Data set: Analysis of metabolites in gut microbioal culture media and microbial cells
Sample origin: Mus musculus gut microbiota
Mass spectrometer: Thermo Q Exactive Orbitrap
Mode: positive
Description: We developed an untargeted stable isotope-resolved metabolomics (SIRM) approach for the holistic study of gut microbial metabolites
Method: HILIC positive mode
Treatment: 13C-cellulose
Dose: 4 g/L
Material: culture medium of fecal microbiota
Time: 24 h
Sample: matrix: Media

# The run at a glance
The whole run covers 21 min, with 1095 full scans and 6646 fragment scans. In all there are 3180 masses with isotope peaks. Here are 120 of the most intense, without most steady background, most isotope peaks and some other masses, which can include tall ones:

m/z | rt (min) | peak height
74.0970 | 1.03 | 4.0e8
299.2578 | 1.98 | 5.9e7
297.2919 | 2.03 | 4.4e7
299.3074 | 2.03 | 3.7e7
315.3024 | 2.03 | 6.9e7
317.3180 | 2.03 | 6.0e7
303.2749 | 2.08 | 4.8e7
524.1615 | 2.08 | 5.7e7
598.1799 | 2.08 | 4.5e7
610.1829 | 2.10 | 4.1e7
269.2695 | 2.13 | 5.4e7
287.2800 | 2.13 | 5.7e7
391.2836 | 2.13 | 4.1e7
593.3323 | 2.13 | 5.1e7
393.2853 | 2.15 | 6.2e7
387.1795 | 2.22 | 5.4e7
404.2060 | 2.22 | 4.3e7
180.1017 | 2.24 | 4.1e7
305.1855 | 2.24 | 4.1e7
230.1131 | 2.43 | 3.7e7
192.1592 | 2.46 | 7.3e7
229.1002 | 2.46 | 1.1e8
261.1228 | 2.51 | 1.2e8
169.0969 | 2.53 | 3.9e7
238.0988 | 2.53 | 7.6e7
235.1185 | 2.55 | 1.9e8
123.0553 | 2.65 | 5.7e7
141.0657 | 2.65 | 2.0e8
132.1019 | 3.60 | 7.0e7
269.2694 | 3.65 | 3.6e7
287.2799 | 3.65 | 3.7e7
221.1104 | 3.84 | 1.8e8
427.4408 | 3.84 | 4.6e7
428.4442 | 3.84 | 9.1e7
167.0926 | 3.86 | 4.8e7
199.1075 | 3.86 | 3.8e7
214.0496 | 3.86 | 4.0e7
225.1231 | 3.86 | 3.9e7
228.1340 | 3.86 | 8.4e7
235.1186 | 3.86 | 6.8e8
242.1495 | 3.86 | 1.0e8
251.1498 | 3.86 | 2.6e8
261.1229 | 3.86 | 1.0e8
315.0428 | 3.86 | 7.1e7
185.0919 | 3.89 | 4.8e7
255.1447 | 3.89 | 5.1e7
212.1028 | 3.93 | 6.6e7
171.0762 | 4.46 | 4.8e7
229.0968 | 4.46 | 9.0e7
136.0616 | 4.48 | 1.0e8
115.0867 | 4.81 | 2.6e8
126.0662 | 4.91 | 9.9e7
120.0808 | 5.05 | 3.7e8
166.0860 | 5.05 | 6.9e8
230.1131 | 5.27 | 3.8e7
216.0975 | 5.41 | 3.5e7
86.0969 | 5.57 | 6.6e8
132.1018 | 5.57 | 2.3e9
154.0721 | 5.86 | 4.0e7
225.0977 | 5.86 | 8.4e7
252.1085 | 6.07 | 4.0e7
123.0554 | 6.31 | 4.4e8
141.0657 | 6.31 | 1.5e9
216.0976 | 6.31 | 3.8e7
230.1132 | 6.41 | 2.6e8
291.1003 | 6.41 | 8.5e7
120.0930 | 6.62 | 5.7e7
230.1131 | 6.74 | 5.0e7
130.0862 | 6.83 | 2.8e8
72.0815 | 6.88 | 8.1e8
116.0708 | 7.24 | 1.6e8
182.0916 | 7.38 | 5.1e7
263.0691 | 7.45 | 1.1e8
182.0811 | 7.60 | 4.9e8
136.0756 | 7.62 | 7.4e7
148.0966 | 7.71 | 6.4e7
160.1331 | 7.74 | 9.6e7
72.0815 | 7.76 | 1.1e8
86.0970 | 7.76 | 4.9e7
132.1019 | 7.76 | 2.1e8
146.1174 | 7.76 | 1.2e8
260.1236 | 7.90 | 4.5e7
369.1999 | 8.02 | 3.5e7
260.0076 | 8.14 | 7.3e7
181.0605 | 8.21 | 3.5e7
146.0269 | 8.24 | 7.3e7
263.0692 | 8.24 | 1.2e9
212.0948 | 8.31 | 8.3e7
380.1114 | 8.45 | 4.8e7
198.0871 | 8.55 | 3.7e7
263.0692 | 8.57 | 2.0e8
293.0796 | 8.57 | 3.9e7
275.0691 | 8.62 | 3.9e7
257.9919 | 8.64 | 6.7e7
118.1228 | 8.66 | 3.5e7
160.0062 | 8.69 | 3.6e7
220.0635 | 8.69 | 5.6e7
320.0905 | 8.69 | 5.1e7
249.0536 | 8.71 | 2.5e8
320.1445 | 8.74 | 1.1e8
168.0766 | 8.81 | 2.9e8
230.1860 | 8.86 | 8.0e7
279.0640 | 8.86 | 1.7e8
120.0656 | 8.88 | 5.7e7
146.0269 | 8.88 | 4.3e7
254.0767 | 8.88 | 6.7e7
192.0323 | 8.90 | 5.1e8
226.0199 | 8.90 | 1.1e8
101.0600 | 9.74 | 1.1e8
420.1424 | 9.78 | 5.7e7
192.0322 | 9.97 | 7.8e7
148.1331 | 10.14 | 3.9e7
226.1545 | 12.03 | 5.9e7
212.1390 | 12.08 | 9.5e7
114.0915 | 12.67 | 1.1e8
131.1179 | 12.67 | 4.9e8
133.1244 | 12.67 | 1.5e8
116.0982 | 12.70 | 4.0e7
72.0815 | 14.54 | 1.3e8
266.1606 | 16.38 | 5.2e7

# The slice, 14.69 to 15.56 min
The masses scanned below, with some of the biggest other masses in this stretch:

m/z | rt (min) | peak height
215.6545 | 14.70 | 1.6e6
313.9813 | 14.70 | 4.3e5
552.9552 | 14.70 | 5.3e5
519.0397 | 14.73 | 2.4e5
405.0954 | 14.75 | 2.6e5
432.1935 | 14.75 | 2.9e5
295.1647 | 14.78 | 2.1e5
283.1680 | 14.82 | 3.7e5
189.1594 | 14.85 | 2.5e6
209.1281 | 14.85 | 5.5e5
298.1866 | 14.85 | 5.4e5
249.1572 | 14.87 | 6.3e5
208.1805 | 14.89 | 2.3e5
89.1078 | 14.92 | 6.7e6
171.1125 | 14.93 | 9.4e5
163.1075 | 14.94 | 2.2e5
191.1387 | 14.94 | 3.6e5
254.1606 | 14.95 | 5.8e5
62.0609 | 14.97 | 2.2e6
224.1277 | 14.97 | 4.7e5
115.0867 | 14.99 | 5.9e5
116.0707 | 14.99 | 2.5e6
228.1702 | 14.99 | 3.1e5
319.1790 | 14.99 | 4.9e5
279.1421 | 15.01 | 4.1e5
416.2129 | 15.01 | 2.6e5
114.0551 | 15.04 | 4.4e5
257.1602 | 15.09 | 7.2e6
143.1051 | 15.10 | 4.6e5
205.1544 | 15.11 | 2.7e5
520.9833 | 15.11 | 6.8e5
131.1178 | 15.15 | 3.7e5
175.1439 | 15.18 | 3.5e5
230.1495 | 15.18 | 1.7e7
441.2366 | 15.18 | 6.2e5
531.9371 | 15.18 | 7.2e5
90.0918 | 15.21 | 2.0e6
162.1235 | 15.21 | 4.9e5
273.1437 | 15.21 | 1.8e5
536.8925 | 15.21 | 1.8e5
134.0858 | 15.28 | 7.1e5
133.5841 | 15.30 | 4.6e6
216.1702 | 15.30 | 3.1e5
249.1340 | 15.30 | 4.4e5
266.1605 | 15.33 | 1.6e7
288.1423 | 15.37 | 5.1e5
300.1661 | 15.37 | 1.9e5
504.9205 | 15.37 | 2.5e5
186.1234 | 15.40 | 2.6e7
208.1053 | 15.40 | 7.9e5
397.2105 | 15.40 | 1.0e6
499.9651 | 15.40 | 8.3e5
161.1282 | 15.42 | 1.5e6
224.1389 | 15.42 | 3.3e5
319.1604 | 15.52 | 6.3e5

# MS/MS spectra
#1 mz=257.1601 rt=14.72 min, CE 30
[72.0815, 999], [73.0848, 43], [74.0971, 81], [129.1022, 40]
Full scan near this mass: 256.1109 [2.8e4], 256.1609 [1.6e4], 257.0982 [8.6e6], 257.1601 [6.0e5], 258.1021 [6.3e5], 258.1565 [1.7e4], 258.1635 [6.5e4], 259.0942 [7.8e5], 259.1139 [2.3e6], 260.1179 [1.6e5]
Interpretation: Ion C11H21N4O3+, likely [M+H]+ of C11H20N4O3; structure open. The spectrum may be mixed.
Assigned peaks: 72.0815 C4H10N+ (C7H11N3O3 lost) | 74.0971 C4H12N+ (C7H9N3O3 lost) | 129.1022 C6H13N2O+ (C5H8N2O2 lost)

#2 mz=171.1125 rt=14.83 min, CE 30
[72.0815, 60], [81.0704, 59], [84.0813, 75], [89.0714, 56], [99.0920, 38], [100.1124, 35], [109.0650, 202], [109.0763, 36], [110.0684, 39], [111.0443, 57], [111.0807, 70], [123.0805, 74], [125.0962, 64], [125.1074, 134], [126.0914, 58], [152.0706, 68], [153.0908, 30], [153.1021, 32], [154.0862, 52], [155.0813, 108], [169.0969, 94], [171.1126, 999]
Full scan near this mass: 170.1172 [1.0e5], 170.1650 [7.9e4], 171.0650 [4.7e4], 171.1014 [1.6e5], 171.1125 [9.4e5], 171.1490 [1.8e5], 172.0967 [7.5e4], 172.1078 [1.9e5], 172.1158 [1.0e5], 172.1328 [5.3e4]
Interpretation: Ion C8H15N2O2+, likely [M+H]+ of C8H14N2O2; structure open.
Chance of each structure for C8H14N2O2 [M+H]+: 2-methyl-5-propan-2-yl-2,5-dihydropyrazine-3,6-diol, CC1N=C(O)C(C(C)C)N=C1O 16% | 1,5-diazecane-2,6-dione, O=C1CCCCNC(=O)CCN1 3% | something else 81%
Assigned peaks: 72.0815 C4H10N+ (C4H5NO2 lost) | 81.0704 C6H9+ (C2H6N2O2 lost) | 84.0813 C5H10N+ (C3H5NO2 lost) | 89.0714 C3H9N2O+ (C5H6O lost) | 99.0920 C5H11N2+ (C3H4O2 lost) | 100.1124 C6H14N+ (C2HNO2 lost) | 109.0650 C7H9O+ (CH6N2O lost) | 109.0763 C6H9N2+ (C2H6O2 lost) | 111.0443 C6H7O2+ (C2H8N2 lost) | 111.0807 C7H11O+ (CH4N2O lost) | 125.1074 C7H13N2+ (CH2O2 lost) | 126.0914 C7H12NO+ (CH3NO lost) | 153.1021 C8H13N2O+ (H2O lost) | 154.0862 C8H12NO2+ (NH3 lost) | 155.0813 C7H11N2O2+ (CH4 lost) | 171.1126 C8H15N2O2+ precursor

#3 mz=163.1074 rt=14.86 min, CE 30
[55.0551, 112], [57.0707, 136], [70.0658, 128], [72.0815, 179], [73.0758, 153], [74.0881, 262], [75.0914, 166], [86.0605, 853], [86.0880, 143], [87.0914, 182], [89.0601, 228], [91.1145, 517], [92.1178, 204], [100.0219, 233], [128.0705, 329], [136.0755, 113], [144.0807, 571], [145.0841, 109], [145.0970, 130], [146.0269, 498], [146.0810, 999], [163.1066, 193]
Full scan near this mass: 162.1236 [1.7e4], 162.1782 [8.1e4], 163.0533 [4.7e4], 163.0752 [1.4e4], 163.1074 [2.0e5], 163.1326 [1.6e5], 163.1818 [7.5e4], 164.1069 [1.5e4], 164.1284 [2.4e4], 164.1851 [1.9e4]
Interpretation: Ion formula C6H15N2O3+; adduct and structure open.
Assigned peaks: 55.0551 C4H7+ (C2H8N2O3 lost) | 57.0707 C4H9+ (C2H6N2O3 lost) | 70.0658 C4H8N+ (C2H7NO3 lost) | 72.0815 C4H10N+ (C2H5NO3 lost) | 73.0758 C3H9N2+ (C3H6O3 lost) | 75.0914 C3H11N2+ (C3H4O3 lost) | 86.0605 C4H8NO+ (C2H7NO2 lost) | 87.0914 C4H11N2+ (C2H4O3 lost) | 89.0601 C4H9O2+ (C2H6N2O lost) | 128.0705 C6H10NO2+ (H2O + NH3 lost) | 145.0970 C6H13N2O2+ (H2O lost) | 146.0810 C6H12NO3+ (NH3 lost) | 163.1066 C6H15N2O3+ precursor

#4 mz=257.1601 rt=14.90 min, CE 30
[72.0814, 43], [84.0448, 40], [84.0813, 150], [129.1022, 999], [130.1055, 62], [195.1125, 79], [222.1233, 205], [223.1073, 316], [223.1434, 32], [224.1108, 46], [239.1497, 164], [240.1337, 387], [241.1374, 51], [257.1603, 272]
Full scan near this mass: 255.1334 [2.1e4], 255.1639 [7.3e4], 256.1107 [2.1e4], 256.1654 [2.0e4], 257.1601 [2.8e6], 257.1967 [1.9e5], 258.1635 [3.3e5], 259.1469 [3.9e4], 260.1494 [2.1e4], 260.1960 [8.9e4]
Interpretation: Ion formula C11H21N4O3+; adduct and structure open. Class: Carboxylic acids and derivatives.
Chance of each structure: NCCCCC1NC(=O)C(CCC(N)=O)NC1=O as [M+H]+ (in silico) 6% | NC(=O)CCC(N)C(=O)NC1CCCCNC1=O as [M+H]+ (in silico) 5% | Gln-Lys, NCCCCC(NC(=O)C(N)CCC(N)=O)C(=O)O as [M+H-H2O]+ 4% | something else 85%
Assigned peaks: 72.0814 C4H10N+ (C7H11N3O3 lost) | 84.0448 C4H6NO+ (C7H15N3O2 lost) | 84.0813 C5H10N+ (C6H11N3O3 lost) | 129.1022 C6H13N2O+ (C5H8N2O2 lost) | 195.1125 C10H15N2O2+ (CH6N2O lost) | 222.1233 C11H16N3O2+ (H2O + NH3 lost) | 239.1497 C11H19N4O2+ (H2O lost) | 240.1337 C11H18N3O3+ (NH3 lost) | 257.1603 C11H21N4O3+ precursor

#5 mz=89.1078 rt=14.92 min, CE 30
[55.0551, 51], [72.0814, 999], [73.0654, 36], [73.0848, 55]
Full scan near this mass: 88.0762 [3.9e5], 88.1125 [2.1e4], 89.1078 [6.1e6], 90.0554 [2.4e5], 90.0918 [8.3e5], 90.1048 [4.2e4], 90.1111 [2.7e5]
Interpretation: Ion formula C4H13N2+; adduct and structure open. Class: Organonitrogen compounds. Possibly formed in the source.
Assigned peaks: 72.0814 C4H10N+ (NH3 lost)

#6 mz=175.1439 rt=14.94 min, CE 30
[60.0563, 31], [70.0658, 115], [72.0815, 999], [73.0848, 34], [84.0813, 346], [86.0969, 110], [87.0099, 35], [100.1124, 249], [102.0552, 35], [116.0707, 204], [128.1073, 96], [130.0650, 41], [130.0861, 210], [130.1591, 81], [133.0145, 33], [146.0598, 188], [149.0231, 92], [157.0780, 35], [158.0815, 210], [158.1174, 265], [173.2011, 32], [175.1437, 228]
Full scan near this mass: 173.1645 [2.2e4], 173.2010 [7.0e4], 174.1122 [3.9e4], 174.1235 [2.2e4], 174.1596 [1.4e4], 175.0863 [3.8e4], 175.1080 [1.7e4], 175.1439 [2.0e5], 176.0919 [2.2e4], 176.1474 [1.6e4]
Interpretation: Ion C8H19N2O2+, likely [M+H]+ of C8H18N2O2; structure open.
Assigned peaks: 70.0658 C4H8N+ (C4H11NO2 lost) | 72.0815 C4H10N+ (C4H9NO2 lost) | 84.0813 C5H10N+ (C3H9NO2 lost) | 86.0969 C5H12N+ (C3H7NO2 lost) | 100.1124 C6H14N+ (C2H5NO2 lost) | 116.0707 C5H10NO2+ (C3H9N lost) | 128.1073 C7H14NO+ (CH5NO lost) | 130.0861 C6H12NO2+ (C2H7N lost) | 158.1174 C8H16NO2+ (NH3 lost) | 175.1437 C8H19N2O2+ precursor

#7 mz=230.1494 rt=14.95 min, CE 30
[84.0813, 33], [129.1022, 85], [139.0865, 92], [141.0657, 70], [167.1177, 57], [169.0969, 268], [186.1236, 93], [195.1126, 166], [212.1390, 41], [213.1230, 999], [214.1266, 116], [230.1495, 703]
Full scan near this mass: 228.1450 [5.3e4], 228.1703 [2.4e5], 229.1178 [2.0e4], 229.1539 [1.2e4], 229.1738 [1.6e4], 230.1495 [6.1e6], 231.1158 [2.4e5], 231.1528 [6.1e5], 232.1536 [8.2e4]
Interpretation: Ion formula C10H20N3O3+; adduct and structure open.
Assigned peaks: 129.1022 C6H13N2O+ (C4H7NO2 lost) | 139.0865 C7H11N2O+ (C3H9NO2 lost) | 141.0657 C6H9N2O2+ (C4H11NO lost) | 167.1177 C9H15N2O+ (CH5NO2 lost) | 169.0969 C8H13N2O2+ (C2H7NO lost) | 186.1236 C8H16N3O2+ (C2H4O lost) | 195.1126 C10H15N2O2+ (H2O + NH3 lost) | 212.1390 C10H18N3O2+ (H2O lost) | 213.1230 C10H17N2O3+ (NH3 lost) | 230.1495 C10H20N3O3+ precursor

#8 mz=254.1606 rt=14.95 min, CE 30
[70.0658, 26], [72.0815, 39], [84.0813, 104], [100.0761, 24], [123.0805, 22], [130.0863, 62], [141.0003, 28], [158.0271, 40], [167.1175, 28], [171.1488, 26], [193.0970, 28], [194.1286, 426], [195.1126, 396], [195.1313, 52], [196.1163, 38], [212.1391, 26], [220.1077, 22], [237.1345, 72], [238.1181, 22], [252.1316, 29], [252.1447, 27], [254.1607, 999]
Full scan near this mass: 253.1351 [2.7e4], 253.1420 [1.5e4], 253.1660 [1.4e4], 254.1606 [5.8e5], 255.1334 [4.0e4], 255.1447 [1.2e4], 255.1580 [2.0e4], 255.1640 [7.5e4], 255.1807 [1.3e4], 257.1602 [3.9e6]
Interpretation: Ion formula C11H20N5O2+; adduct and structure open. Class: Carboxylic acids and derivatives.
Assigned peaks: 70.0658 C4H8N+ (C7H12N4O2 lost) | 72.0815 C4H10N+ (C7H10N4O2 lost) | 84.0813 C5H10N+ (C6H10N4O2 lost) | 100.0761 C5H10NO+ (C6H10N4O lost) | 123.0805 C8H11O+ (C3H9N5O lost) | 130.0863 C6H12NO2+ (C5H8N4 lost) | 167.1175 C9H15N2O+ (C2H5N3O lost) | 171.1488 C9H19N2O+ (C2HN3O lost) | 193.0970 C10H13N2O2+ (CH7N3 lost) | 194.1286 C10H16N3O+ (CH4N2O lost) | 195.1126 C10H15N2O2+ (CH5N3 lost) | 212.1391 C10H18N3O2+ (CH2N2 lost) | 237.1345 C11H17N4O2+ (NH3 lost) | 254.1607 C11H20N5O2+ precursor

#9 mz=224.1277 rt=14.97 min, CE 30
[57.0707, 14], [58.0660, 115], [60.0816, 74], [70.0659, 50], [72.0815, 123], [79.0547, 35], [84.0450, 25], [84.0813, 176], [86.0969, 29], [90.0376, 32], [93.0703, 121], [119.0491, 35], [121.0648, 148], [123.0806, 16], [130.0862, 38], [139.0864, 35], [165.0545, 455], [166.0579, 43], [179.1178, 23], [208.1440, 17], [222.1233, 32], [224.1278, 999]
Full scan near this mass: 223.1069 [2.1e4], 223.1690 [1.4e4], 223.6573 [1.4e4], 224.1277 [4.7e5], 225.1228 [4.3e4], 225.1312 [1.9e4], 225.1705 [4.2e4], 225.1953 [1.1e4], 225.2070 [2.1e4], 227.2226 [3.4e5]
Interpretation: Ion formula C12H18NO3+; adduct and structure open.
Assigned peaks: 58.0660 C3H8N+ (C9H10O3 lost) | 60.0816 C3H10N+ (C9H8O3 lost) | 70.0659 C4H8N+ (C8H10O3 lost) | 72.0815 C4H10N+ (C8H8O3 lost) | 79.0547 C6H7+ (C6H11NO3 lost) | 84.0450 C4H6NO+ (C8H12O2 lost) | 84.0813 C5H10N+ (C7H8O3 lost) | 86.0969 C5H12N+ (C7H6O3 lost) | 93.0703 C7H9+ (C5H9NO3 lost) | 119.0491 C8H7O+ (C4H11NO2 lost) | 121.0648 C8H9O+ (C4H9NO2 lost) | 130.0862 C6H12NO2+ (C6H6O lost) | 165.0545 C9H9O3+ (C3H9N lost) | 224.1278 C12H18NO3+ precursor

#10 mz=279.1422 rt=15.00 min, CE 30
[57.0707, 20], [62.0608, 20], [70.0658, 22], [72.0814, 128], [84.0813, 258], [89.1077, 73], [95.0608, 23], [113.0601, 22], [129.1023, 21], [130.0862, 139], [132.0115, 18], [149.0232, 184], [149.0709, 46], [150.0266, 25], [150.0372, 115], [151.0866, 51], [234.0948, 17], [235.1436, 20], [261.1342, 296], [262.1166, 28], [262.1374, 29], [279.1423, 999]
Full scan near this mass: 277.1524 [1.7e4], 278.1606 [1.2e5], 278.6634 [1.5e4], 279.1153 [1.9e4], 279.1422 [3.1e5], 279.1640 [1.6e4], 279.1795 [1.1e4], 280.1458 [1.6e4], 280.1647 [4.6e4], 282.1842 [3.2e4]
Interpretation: This mass peaks at the same time as that of scan 1, and the two masses fit one molecule, C11H20N4O3, as [M+H]+ there and [M+Na]+ here. So this ion is probably C11H20N4NaO3+.
Assigned peaks: 57.0707 C4H9+ | 62.0608 C2H8NO+ | 70.0658 C4H8N+ | 72.0814 C4H10N+ | 84.0813 C5H10N+ (C6H10N3NaO3 lost) | 89.1077 C4H13N2+ (C7H7N2NaO3 lost) | 95.0608 C5H7N2+ (C6H13N2NaO3 lost) | 113.0601 C6H9O2+ (C5H11N4NaO lost) | 129.1023 C6H13N2O+ (C5H7N2NaO2 lost) | 130.0862 C6H12NO2+ (C5H8N3NaO lost) | 149.0232 C8H5O3+ | 149.0709 C8H9N2O+ | 151.0866 C8H11N2O+ (C3H9N2NaO2 lost) | 261.1342 C11H18N4NaO2+ (H2O lost) | 262.1166 C11H17N3NaO3+ (NH3 lost) | 279.1423 C11H20N4NaO3+ precursor

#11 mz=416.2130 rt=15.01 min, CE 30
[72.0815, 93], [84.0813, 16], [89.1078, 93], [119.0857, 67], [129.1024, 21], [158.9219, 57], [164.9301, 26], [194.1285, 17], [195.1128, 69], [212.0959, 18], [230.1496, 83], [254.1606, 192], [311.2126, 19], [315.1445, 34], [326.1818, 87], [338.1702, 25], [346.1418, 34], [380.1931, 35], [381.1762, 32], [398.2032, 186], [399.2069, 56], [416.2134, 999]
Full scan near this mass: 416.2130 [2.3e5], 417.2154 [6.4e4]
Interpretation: Neutral losses: H2O to 398.2032, H2O + NH3 to 381.1762, 2 H2O to 380.1931, C6H10O5 to 254.1606. Fragments with one fitting formula: 119.0857 C9H11+, 89.1078 C4H13N2+, 84.0813 C5H10N+, 72.0815 C4H10N+. Formula candidates: C17H30N5O7+ 0.39. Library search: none.

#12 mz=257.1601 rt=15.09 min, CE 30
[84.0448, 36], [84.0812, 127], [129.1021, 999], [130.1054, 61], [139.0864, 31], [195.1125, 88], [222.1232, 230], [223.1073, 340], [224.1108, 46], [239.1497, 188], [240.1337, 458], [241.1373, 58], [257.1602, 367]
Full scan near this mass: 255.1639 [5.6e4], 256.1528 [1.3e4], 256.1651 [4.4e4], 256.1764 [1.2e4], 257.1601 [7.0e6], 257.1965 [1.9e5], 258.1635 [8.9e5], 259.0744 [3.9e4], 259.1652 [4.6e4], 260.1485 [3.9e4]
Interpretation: Ion formula C11H21N4O3+; adduct and structure open. Class: Carboxylic acids and derivatives.
Chance of each structure: NCCCCC1NC(=O)C(CCC(N)=O)NC1=O as [M+H]+ (in silico) 6% | NC(=O)CCC(N)C(=O)NC1CCCCNC1=O as [M+H]+ (in silico) 5% | Gln-Lys, NCCCCC(NC(=O)C(N)CCC(N)=O)C(=O)O as [M+H-H2O]+ 4% | something else 85%
Assigned peaks: 84.0812 C5H10N+ (C6H11N3O3 lost) | 129.1021 C6H13N2O+ (C5H8N2O2 lost) | 195.1125 C10H15N2O2+ (CH6N2O lost) | 222.1232 C11H16N3O2+ (H2O + NH3 lost) | 239.1497 C11H19N4O2+ (H2O lost) | 240.1337 C11H18N3O3+ (NH3 lost) | 257.1602 C11H21N4O3+ precursor

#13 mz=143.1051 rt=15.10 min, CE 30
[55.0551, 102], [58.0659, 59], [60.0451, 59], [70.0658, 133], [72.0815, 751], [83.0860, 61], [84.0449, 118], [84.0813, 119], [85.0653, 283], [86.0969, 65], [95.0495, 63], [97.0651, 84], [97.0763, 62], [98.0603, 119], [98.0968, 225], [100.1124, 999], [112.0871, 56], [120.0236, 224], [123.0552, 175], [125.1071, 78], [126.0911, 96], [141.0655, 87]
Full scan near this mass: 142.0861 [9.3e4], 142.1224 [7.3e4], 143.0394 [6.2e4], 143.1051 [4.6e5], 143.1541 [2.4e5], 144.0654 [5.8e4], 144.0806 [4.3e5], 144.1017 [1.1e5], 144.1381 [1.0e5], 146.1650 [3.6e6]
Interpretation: Fragments with one fitting formula: 98.0968 C6H12N+, 97.0763 C5H9N2+, 97.0651 C6H9O+, 86.0969 C5H12N+, 85.0653 C5H9O+, 84.0813 C5H10N+, 84.0449 C4H6NO+, 72.0815 C4H10N+, 70.0658 C4H8N+. No formula scored well. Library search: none.

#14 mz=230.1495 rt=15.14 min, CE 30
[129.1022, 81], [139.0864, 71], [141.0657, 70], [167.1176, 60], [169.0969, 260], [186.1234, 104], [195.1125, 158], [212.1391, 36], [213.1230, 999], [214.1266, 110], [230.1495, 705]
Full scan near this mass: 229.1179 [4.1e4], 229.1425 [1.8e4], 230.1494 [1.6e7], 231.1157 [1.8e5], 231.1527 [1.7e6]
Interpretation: Ion C10H20N3O3+, likely [M+H]+ of C10H19N3O3; structure open.
Chance of each structure for C10H19N3O3 [M+H]+: CC(O)C1NC(=O)C(CCCCN)NC1=O (in silico) 15% | something else 85%
Assigned peaks: 129.1022 C6H13N2O+ (C4H7NO2 lost) | 139.0864 C7H11N2O+ (C3H9NO2 lost) | 141.0657 C6H9N2O2+ (C4H11NO lost) | 167.1176 C9H15N2O+ (CH5NO2 lost) | 169.0969 C8H13N2O2+ (C2H7NO lost) | 186.1234 C8H16N3O2+ (C2H4O lost) | 195.1125 C10H15N2O2+ (H2O + NH3 lost) | 213.1230 C10H17N2O3+ (NH3 lost) | 230.1495 C10H20N3O3+ precursor

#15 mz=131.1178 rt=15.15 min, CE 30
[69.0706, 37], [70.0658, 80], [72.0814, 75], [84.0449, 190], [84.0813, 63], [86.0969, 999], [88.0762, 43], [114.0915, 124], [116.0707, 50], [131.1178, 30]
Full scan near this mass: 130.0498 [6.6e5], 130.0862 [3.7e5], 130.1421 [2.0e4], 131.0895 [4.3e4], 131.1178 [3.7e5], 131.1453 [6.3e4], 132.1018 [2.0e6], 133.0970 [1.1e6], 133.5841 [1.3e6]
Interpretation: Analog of C3 1 N-Acyl Cadaverine (C=CC(=O)NCCCCCN); mass difference -26.0157, -C2H2. (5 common, 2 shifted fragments) Ion C6H15N2O+, neutral C6H14N2O. The scaffold is a hypothesis.
Assigned peaks: 69.0706 C5H9+ (CH6N2O lost) | 72.0814 C4H10N+ (C2H5NO lost) | 84.0813 C5H10N+ (CH5NO lost) | 86.0969 C5H12N+ (CH3NO lost) | 114.0915 C6H12NO+ (NH3 lost) | 131.1178 C6H15N2O+ precursor

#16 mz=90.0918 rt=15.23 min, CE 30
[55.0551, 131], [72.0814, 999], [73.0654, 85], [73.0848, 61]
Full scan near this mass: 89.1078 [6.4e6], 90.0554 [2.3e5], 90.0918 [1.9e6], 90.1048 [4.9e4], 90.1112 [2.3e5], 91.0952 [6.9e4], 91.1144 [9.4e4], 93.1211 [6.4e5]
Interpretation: Ion C4H12NO+, likely [M+H]+ of C4H11NO; structure open. Class: Organonitrogen compounds.
Chance of each structure for C4H11NO [M+H]+: Dimethylethanolamine, CN(C)CCO 36% | 4-Amino-1-butanol, NCCCCO 9% | 3-aminobutan-2-ol, CC(N)C(C)O 4% | something else 51%
Assigned peaks: 55.0551 C4H7+ (H2O + NH3 lost) | 72.0814 C4H10N+ (H2O lost) | 73.0654 C4H9O+ (NH3 lost)

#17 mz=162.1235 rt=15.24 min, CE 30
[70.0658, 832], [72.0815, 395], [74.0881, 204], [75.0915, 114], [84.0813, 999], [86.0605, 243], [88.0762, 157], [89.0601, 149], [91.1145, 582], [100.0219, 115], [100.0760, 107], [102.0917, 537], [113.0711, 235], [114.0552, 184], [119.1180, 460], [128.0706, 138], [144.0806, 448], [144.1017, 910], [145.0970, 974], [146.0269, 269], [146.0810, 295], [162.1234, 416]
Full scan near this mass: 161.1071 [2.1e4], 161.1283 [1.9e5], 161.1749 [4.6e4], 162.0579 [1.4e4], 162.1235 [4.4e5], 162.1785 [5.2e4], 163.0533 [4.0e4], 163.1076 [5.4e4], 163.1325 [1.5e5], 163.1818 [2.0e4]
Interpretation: Ion formula C6H16N3O2+; adduct and structure open.
Assigned peaks: 70.0658 C4H8N+ (C2H8N2O2 lost) | 72.0815 C4H10N+ (C2H6N2O2 lost) | 75.0915 C3H11N2+ (C3H5NO2 lost) | 84.0813 C5H10N+ (CH6N2O2 lost) | 86.0605 C4H8NO+ (C2H8N2O lost) | 88.0762 C4H10NO+ (C2H6N2O lost) | 89.0601 C4H9O2+ (C2H7N3 lost) | 100.0760 C5H10NO+ (CH6N2O lost) | 102.0917 C5H12NO+ (CH4N2O lost) | 113.0711 C5H9N2O+ | 119.1180 C5H15N2O+ (HNCO lost) | 145.0970 C6H13N2O2+ (NH3 lost) | 162.1234 C6H16N3O2+ precursor

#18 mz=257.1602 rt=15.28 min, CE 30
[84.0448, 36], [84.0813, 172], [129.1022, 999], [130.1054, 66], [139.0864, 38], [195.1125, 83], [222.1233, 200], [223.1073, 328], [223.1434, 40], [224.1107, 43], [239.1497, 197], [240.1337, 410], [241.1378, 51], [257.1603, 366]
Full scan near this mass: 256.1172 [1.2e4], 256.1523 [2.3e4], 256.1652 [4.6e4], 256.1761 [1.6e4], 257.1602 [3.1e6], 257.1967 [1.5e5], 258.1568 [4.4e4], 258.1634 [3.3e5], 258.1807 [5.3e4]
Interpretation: Ion formula C11H21N4O3+; adduct and structure open. Class: Carboxylic acids and derivatives.
Chance of each structure: NCCCCC1NC(=O)C(CCC(N)=O)NC1=O as [M+H]+ (in silico) 6% | NC(=O)CCC(N)C(=O)NC1CCCCNC1=O as [M+H]+ (in silico) 5% | Gln-Lys, NCCCCC(NC(=O)C(N)CCC(N)=O)C(=O)O as [M+H-H2O]+ 4% | something else 85%
Assigned peaks: 84.0813 C5H10N+ (C6H11N3O3 lost) | 129.1022 C6H13N2O+ (C5H8N2O2 lost) | 195.1125 C10H15N2O2+ (CH6N2O lost) | 222.1233 C11H16N3O2+ (H2O + NH3 lost) | 239.1497 C11H19N4O2+ (H2O lost) | 240.1337 C11H18N3O3+ (NH3 lost) | 257.1603 C11H21N4O3+ precursor

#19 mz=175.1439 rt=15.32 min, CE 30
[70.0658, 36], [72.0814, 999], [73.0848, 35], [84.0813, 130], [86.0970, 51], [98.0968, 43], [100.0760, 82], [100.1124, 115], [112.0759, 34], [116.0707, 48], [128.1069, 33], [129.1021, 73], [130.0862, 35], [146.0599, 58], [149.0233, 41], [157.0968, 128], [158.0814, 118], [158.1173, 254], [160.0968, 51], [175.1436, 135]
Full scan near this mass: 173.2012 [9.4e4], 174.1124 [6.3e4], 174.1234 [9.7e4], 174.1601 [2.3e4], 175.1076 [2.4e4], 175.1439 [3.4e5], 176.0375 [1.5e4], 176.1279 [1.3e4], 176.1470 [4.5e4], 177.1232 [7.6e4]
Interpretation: Ion C8H19N2O2+, likely [M+H]+ of C8H18N2O2; structure open.
Chance of each structure for C8H18N2O2 [M+H]+: 4-(4-aminobutylamino)butanoic acid, NCCCCNCCCC(=O)O (in silico) 10% | CC(O)CC(=O)NCCCCN (in silico) 3% | something else 87%
Assigned peaks: 72.0814 C4H10N+ (C4H9NO2 lost) | 84.0813 C5H10N+ (C3H9NO2 lost) | 86.0970 C5H12N+ (C3H7NO2 lost) | 98.0968 C6H12N+ (C2H7NO2 lost) | 100.0760 C5H10NO+ (C3H9NO lost) | 100.1124 C6H14N+ (C2H5NO2 lost) | 116.0707 C5H10NO2+ (C3H9N lost) | 129.1021 C6H13N2O+ (C2H6O lost) | 158.1173 C8H16NO2+ (NH3 lost) | 175.1436 C8H19N2O2+ precursor

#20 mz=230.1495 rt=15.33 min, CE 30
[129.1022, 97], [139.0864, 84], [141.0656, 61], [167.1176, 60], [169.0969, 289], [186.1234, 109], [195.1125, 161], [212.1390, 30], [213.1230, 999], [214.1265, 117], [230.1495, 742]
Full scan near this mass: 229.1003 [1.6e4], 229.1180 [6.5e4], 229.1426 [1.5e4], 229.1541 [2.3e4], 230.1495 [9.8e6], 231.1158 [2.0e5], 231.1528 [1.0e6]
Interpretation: Ion C10H20N3O3+, likely [M+H]+ of C10H19N3O3; structure open.
Chance of each structure for C10H19N3O3 [M+H]+: CC(O)C1NC(=O)C(CCCCN)NC1=O (in silico) 15% | something else 85%
Assigned peaks: 129.1022 C6H13N2O+ (C4H7NO2 lost) | 139.0864 C7H11N2O+ (C3H9NO2 lost) | 141.0656 C6H9N2O2+ (C4H11NO lost) | 167.1176 C9H15N2O+ (CH5NO2 lost) | 169.0969 C8H13N2O2+ (C2H7NO lost) | 186.1234 C8H16N3O2+ (C2H4O lost) | 195.1125 C10H15N2O2+ (H2O + NH3 lost) | 213.1230 C10H17N2O3+ (NH3 lost) | 230.1495 C10H20N3O3+ precursor

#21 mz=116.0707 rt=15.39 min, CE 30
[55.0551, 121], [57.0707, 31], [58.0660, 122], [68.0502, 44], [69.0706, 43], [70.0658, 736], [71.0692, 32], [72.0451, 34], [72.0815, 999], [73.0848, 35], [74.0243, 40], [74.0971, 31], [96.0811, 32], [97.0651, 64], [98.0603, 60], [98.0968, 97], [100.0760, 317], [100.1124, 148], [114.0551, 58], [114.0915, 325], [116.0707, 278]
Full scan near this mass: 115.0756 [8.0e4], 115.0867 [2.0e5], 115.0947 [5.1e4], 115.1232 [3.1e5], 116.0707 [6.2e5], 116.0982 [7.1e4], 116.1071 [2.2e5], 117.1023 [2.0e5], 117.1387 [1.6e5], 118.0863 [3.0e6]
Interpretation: Ion C5H10NO2+, likely [M+H]+ of C5H9NO2; structure open.
Chance of each structure for C5H9NO2 [M+H]+: Proline, O=C(O)C1CCCN1 6% | 2-(prop-1-enylamino)acetic acid, CC=CNCC(=O)O 4% | something else 90%
Assigned peaks: 55.0551 C4H7+ (CH3NO2 lost) | 58.0660 C3H8N+ (C2H2O2 lost) | 68.0502 C4H6N+ (CH4O2 lost) | 70.0658 C4H8N+ (CH2O2 lost) | 72.0815 C4H10N+ (CO2 lost) | 74.0243 C2H4NO2+ (C3H6 lost) | 98.0603 C5H8NO+ (H2O lost) | 116.0707 C5H10NO2+ precursor

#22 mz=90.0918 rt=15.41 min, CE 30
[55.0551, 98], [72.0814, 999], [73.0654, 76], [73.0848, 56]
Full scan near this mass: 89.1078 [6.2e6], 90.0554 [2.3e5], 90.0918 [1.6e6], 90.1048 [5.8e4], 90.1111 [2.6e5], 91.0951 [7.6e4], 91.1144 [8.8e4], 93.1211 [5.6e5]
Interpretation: Ion C4H12NO+, likely [M+H]+ of C4H11NO; structure open. Class: Organonitrogen compounds.
Chance of each structure for C4H11NO [M+H]+: Dimethylethanolamine, CN(C)CCO 35% | 4-Amino-1-butanol, NCCCCO 9% | 3-aminobutan-2-ol, CC(N)C(C)O 4% | something else 52%
Assigned peaks: 55.0551 C4H7+ (H2O + NH3 lost) | 72.0814 C4H10N+ (H2O lost) | 73.0654 C4H9O+ (NH3 lost)

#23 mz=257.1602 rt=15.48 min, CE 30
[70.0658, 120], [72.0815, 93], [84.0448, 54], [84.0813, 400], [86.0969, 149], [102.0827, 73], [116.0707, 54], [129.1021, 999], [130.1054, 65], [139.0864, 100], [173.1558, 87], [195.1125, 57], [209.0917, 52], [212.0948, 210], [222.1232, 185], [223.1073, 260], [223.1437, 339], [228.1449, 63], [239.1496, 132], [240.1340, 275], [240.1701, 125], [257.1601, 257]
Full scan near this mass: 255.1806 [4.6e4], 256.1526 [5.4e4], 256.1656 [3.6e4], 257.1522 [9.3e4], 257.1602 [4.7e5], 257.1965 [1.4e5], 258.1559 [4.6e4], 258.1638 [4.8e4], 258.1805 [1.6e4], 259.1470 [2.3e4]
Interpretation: Ion formula C11H21N4O3+; adduct and structure open. Class: Carboxylic acids and derivatives.
Chance of each structure: NCCCCC1NC(=O)C(CCC(N)=O)NC1=O as [M+H]+ (in silico) 6% | NC(=O)CCC(N)C(=O)NC1CCCCNC1=O as [M+H]+ (in silico) 5% | Gln-Lys, NCCCCC(NC(=O)C(N)CCC(N)=O)C(=O)O as [M+H-H2O]+ 4% | something else 85%
Assigned peaks: 70.0658 C4H8N+ (C7H13N3O3 lost) | 72.0815 C4H10N+ (C7H11N3O3 lost) | 84.0448 C4H6NO+ (C7H15N3O2 lost) | 84.0813 C5H10N+ (C6H11N3O3 lost) | 86.0969 C5H12N+ (C6H9N3O3 lost) | 116.0707 C5H10NO2+ (C6H11N3O lost) | 129.1021 C6H13N2O+ (C5H8N2O2 lost) | 139.0864 C7H11N2O+ (C4H10N2O2 lost) | 195.1125 C10H15N2O2+ (CH6N2O lost) | 222.1232 C11H16N3O2+ (H2O + NH3 lost) | 239.1496 C11H19N4O2+ (H2O lost) | 240.1340 C11H18N3O3+ (NH3 lost) | 257.1601 C11H21N4O3+ precursor

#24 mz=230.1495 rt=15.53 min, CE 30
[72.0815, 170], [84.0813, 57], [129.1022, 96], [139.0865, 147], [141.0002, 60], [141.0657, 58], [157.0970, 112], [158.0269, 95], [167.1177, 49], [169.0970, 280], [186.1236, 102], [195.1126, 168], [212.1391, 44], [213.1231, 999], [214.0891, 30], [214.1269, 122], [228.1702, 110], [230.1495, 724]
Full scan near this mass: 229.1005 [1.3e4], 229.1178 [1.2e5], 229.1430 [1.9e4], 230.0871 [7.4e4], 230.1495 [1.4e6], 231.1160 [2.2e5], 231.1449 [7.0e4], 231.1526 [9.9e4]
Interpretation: Ion C10H20N3O3+, likely [M+H]+ of C10H19N3O3; structure open.
Chance of each structure for C10H19N3O3 [M+H]+: CC(O)C1NC(=O)C(CCCCN)NC1=O (in silico) 15% | something else 85%
Assigned peaks: 72.0815 C4H10N+ (C6H10N2O3 lost) | 84.0813 C5H10N+ (C5H10N2O3 lost) | 129.1022 C6H13N2O+ (C4H7NO2 lost) | 139.0865 C7H11N2O+ (C3H9NO2 lost) | 141.0657 C6H9N2O2+ (C4H11NO lost) | 157.0970 C7H13N2O2+ (C3H7NO lost) | 167.1177 C9H15N2O+ (CH5NO2 lost) | 169.0970 C8H13N2O2+ (C2H7NO lost) | 186.1236 C8H16N3O2+ (C2H4O lost) | 195.1126 C10H15N2O2+ (H2O + NH3 lost) | 212.1391 C10H18N3O2+ (H2O lost) | 213.1231 C10H17N2O3+ (NH3 lost) | 230.1495 C10H20N3O3+ precursor

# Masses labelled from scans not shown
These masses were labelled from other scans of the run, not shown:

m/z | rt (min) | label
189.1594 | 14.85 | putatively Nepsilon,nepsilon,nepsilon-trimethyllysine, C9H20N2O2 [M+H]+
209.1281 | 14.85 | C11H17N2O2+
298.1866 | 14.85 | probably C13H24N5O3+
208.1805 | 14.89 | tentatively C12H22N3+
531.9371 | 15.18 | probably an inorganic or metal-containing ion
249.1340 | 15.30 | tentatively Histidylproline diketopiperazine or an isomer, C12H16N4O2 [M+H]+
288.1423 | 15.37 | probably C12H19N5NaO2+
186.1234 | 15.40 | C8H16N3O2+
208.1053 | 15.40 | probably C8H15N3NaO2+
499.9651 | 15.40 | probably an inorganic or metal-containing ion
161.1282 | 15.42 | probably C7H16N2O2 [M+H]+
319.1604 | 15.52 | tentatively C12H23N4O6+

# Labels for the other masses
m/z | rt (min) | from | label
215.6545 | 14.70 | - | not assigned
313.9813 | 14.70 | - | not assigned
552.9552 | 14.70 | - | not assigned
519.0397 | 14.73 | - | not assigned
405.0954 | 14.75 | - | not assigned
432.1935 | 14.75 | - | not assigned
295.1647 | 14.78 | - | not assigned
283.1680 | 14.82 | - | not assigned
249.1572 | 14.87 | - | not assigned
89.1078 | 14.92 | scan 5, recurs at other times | C4H13N2+ (perhaps background, or a peak's tail)
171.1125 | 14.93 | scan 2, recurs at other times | probably C8H14N2O2 [M+H]+ (perhaps background, or a peak's tail)
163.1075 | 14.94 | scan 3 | C6H15N2O3+
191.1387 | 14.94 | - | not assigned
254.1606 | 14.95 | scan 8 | C11H20N5O2+
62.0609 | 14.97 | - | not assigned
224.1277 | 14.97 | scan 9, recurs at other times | C12H18NO3+ (perhaps background, or a peak's tail)
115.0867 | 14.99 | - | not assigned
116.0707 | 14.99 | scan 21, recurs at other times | probably C5H9NO2 [M+H]+ (perhaps background, or a peak's tail)
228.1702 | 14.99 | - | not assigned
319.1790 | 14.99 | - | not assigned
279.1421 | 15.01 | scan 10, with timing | probably [M+Na]+ of the molecule that gives 257.1602 (C11H20N4O3)
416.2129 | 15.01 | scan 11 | not assigned
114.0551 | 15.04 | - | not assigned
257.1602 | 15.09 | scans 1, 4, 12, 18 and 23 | probably C11H20N4O3 [M+H]+ (the spectrum may be mixed)
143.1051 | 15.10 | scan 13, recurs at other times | not assigned (perhaps background, or a peak's tail)
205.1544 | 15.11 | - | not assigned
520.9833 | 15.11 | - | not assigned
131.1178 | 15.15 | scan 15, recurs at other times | C6H15N2O+ (perhaps background, or a peak's tail)
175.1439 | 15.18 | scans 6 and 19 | probably C8H18N2O2 [M+H]+
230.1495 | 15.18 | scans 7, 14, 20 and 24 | probably C10H19N3O3 [M+H]+
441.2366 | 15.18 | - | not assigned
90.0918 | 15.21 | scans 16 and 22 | probably C4H11NO [M+H]+
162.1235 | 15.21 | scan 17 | C6H16N3O2+
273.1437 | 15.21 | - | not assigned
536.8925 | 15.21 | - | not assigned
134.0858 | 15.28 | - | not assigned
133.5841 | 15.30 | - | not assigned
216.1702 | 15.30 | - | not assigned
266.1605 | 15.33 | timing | probably [M+NH4]+ of the molecule that gives 249.1340 (tentatively Histidylproline diketopiperazine or an isomer)
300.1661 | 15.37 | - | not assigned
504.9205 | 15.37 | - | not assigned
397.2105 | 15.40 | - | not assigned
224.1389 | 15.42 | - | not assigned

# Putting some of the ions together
- At 15.09 min, 2 masses probably come from one molecule, C11H20N4O3: 257.1602 [M+H]+ and 279.1421 [M+Na]+.
- At 15.30 min, 2 masses probably come from one molecule, tentatively Histidylproline diketopiperazine or an isomer (C12H16N4O2): 249.1340 [M+H]+ and 266.1605 [M+NH4]+.